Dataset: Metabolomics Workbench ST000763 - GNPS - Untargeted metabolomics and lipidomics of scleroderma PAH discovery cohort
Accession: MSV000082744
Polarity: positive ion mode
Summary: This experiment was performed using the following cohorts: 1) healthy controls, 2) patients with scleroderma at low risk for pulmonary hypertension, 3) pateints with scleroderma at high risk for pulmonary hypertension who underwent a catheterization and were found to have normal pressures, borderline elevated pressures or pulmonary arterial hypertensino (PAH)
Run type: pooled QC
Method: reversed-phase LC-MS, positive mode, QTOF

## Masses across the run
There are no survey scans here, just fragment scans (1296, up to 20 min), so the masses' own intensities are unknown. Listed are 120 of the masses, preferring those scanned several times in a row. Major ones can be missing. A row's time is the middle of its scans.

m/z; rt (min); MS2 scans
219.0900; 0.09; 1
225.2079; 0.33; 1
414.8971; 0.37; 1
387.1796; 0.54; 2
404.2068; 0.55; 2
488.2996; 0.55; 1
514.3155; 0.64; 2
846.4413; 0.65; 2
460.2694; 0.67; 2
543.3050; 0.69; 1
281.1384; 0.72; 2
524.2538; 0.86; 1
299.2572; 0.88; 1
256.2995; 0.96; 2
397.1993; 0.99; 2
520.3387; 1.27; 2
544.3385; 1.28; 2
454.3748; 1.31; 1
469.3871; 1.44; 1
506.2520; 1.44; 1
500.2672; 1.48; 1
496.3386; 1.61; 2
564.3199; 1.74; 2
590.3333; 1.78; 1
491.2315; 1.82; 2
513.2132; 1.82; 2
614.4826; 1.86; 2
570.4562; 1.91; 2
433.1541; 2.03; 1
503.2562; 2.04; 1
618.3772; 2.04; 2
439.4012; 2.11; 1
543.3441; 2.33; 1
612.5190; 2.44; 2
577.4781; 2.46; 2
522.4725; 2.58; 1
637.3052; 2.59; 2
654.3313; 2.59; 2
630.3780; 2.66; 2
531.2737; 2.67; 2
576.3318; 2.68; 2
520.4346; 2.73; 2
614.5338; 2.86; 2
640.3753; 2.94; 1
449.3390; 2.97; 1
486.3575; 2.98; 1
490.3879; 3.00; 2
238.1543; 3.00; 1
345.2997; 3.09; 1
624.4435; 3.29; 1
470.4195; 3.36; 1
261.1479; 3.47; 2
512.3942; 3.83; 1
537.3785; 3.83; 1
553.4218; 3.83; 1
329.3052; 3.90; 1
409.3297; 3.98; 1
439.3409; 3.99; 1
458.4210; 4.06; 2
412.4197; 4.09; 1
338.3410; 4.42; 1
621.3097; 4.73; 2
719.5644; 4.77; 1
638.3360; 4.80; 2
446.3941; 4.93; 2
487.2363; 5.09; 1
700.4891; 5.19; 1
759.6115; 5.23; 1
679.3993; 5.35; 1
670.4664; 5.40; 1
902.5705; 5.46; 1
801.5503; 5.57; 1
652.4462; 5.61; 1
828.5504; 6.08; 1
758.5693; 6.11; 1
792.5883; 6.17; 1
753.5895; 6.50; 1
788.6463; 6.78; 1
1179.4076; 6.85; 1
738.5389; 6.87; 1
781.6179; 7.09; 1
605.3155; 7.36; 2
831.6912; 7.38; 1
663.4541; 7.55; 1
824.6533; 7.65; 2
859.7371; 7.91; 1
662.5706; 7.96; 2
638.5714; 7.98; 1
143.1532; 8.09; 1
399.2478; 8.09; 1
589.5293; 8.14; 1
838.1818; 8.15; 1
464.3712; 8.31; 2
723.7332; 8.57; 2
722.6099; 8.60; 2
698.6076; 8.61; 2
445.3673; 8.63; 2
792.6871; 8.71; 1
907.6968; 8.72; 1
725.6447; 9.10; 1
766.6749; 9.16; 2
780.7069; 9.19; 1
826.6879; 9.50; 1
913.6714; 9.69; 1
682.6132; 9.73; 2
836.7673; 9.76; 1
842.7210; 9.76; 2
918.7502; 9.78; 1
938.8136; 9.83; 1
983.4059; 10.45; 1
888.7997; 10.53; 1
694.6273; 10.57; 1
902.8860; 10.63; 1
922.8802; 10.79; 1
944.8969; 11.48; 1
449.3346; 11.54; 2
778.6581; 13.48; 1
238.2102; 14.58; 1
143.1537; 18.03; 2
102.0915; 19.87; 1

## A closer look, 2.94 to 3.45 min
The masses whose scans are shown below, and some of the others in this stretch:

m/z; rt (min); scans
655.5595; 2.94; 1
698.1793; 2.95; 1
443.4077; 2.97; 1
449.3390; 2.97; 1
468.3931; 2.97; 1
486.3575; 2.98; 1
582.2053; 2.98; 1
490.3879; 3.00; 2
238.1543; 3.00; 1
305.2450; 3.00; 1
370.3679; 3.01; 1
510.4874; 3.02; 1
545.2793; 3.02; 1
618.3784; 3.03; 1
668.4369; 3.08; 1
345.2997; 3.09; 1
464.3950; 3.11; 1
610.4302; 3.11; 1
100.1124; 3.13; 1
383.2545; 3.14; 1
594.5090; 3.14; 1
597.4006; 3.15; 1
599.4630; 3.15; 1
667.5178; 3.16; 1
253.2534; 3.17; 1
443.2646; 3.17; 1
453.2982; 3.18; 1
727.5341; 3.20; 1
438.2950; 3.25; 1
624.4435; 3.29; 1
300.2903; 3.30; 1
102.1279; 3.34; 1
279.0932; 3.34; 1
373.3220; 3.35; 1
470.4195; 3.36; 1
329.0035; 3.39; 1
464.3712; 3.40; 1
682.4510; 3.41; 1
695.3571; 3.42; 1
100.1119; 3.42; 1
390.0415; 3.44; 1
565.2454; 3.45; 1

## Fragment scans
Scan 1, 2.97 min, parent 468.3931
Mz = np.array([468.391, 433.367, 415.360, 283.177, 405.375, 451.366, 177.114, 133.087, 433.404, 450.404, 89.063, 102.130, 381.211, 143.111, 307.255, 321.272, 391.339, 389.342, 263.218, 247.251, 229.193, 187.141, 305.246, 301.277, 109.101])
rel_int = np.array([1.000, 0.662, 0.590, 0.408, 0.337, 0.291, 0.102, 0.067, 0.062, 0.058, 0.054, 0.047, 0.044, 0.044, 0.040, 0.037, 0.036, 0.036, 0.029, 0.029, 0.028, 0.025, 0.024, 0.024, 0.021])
Neutral losses: NH3 to 451.366. By mass alone: 133.087 C6H13O3+.

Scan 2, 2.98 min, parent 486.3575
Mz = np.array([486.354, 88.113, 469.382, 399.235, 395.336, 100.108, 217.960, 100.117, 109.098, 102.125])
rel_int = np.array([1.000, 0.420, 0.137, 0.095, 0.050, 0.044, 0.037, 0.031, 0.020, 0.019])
Tentative composition C28H49NNaO4+. This ion alone may not settle the call.
Annotated peaks:
- 88.113 = C5H14N+
- 486.354 = precursor

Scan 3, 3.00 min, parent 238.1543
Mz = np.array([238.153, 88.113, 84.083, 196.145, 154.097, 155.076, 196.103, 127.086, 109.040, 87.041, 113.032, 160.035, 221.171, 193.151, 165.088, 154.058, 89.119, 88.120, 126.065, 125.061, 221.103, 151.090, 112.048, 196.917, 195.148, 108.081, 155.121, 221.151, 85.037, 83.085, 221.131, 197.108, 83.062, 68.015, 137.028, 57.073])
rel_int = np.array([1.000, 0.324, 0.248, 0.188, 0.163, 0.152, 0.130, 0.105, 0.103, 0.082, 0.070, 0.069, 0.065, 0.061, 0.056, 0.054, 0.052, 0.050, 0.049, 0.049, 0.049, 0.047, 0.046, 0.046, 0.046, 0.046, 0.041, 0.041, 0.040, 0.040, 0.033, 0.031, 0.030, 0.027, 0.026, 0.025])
Neutral losses: C2H2O to 196.145, HNCO to 195.148. By mass alone: 125.061 C7H9O2+, 108.081 C7H10N+, 88.113 C5H14N+, 83.085 C6H11+.

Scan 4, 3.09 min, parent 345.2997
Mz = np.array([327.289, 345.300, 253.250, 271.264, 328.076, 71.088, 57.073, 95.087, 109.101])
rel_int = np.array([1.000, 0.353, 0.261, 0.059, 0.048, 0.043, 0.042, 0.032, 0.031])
A weak lead: MG 17:0, C20H40O4, [M+H]+.
Annotated peaks:
- 271.264 = C17H35O2+ loss of C3H6O2
- 327.289 = C20H39O3+ loss of H2O
- 345.300 = precursor

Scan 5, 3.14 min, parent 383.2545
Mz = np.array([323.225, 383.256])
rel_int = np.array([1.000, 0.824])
Appears at about the same time as scan 4, and the two masses fit one molecule, C20H40O4, as [M+H]+ there and [M+K]+ here. That would make the ion C20H40KO4+.

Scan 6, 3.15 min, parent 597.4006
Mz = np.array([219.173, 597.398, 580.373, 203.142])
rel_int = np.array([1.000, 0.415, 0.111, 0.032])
Neutral losses: NH3 to 580.373. Candidate ion formulas, none certain: C34H53N4O5+, score 0.26.

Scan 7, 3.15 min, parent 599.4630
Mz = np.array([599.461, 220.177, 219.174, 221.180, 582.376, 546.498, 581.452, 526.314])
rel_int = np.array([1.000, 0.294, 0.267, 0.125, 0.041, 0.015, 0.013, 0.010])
Tentative composition C36H64NaO5+. This ion alone may not settle the call.

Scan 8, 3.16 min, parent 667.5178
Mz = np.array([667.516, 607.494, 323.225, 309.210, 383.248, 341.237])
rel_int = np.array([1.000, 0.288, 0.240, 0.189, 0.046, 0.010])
Candidate ion formulas, none certain: C38H72N2O5P+, score 0.13.

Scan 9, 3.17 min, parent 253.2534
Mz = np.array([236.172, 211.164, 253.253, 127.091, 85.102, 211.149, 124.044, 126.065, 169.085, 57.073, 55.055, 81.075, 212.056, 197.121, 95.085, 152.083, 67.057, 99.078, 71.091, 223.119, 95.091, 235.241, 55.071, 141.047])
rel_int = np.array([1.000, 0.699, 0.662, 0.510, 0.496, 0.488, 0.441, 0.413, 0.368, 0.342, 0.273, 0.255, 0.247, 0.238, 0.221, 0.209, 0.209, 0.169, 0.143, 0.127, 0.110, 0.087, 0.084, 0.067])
Tentative composition C17H33O+. The call may need more than this one scan.

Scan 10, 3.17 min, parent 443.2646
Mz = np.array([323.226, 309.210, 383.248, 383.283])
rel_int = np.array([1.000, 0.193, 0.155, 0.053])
Candidate ion formulas, none certain: C24H35N4O4+, score 0.20.

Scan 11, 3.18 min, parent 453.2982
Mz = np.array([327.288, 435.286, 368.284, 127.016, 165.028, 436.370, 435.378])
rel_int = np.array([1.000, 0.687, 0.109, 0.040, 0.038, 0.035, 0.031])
Likely formula C22H45O7P ([M+H]+, ion C22H46O7P+).
Annotated peaks:
- 127.016 = C2H8O4P+
- 327.288 = C20H39O3+
- 435.286 = C22H44O6P+ loss of H2O
Chance of each structure for C22H45O7P [M+H]+:
- CCCCCCCCCCCCCCCCC(=O)OCC(O)COP(=O)(OC)OC (in silico) (15%)
- none of these (85%)

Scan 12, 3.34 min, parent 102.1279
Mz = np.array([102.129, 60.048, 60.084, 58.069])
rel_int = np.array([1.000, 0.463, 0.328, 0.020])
Tentative composition C6H16N+.

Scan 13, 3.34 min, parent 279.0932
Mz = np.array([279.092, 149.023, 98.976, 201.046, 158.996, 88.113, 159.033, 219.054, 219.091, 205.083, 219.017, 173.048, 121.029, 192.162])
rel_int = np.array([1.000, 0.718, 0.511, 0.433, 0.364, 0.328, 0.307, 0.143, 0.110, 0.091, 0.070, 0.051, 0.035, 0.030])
Ion formula C18H16OP+; adduct and structure open. Some main peaks are unassigned, so the spectrum may be mixed.

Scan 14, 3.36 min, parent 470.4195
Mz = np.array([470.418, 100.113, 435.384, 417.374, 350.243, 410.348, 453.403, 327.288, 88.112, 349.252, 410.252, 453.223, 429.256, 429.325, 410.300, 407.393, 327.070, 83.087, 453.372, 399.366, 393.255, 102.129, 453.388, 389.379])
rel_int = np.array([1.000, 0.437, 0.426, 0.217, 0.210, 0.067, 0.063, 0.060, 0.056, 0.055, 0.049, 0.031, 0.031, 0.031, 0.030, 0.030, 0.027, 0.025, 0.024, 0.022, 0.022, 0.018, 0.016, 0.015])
Ion formula C28H56NO4+; adduct and structure open. Likely class: Fatty Acyls. This scan alone may not settle the call.
Annotated peaks:
- 327.288 = C20H39O3+
- 417.374 = C28H49O2+ loss of 2 H2O + NH3
- 435.384 = C28H51O3+ loss of H2O + NH3
- 470.418 = precursor

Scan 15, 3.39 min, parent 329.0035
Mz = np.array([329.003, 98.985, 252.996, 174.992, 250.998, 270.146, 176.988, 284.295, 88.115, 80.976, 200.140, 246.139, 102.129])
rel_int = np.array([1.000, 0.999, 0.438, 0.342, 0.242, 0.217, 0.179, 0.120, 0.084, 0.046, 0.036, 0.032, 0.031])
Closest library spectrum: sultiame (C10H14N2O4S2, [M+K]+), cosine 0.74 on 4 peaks; too weak to name it.

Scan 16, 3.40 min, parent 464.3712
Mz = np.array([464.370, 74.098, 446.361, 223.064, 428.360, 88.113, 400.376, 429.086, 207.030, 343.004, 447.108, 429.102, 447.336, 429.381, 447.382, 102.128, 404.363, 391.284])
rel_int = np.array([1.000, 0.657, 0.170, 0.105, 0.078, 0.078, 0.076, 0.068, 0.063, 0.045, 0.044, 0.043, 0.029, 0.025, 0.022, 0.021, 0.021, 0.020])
Tentative composition C28H50NO4+.
Annotated peaks:
- 74.098 = C4H12N+
- 88.113 = C5H14N+
- 446.361 = C28H48NO3+ loss of H2O
- 464.370 = precursor

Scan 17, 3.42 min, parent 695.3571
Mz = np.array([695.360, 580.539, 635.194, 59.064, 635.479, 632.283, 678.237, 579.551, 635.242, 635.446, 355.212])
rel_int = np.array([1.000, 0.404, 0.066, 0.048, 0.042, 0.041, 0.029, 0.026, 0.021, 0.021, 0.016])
Tentative composition C35H57N2O8P2+. This ion alone may not settle the call.

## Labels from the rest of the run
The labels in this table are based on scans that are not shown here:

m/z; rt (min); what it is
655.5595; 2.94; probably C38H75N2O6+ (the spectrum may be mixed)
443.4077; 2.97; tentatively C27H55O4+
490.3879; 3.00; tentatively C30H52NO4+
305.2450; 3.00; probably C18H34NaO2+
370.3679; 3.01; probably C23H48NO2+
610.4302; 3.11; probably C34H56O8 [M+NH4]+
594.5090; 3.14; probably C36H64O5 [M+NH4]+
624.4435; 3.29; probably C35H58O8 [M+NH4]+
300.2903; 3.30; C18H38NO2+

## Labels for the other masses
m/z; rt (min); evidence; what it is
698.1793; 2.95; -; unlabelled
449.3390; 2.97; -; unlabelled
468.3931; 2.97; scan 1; unlabelled
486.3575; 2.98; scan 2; tentatively C28H49NNaO4+
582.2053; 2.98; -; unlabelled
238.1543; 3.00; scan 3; unlabelled
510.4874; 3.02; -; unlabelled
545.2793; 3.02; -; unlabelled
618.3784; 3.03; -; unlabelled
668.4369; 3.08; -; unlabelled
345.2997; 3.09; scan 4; tentatively MG 17:0, C20H40O4 [M+H]+
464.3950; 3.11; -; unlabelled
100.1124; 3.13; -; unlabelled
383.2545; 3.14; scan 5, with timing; probably [M+K]+ of the molecule that gives 345.2997 (tentatively MG 17:0)
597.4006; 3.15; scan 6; unlabelled
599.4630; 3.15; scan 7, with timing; probably [M+Na]+ of the molecule that gives 594.5090 (C36H64O5)
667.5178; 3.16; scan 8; unlabelled
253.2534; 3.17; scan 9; tentatively C17H33O+
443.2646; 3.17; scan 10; unlabelled
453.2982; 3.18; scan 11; probably C22H45O7P [M+H]+
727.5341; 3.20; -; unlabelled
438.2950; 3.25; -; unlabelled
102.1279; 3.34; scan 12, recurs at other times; tentatively C6H16N+ (perhaps background, or a peak's tail)
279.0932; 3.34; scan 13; probably C18H16OP+ (the spectrum may be mixed)
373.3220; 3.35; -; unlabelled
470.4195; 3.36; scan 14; probably C28H56NO4+
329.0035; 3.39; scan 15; unlabelled
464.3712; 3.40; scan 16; tentatively C28H50NO4+
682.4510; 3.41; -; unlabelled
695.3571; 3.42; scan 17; tentatively C35H57N2O8P2+
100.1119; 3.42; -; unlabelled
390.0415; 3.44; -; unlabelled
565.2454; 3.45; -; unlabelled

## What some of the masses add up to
- At 3.09 min, 2 masses probably come from one molecule, tentatively MG 17:0 (C20H40O4): 345.2997 [M+H]+ and 383.2545 [M+K]+.
- At 3.14 min, 2 masses probably come from one molecule, C36H64O5: 594.5090 [M+NH4]+ and 599.4630 [M+Na]+.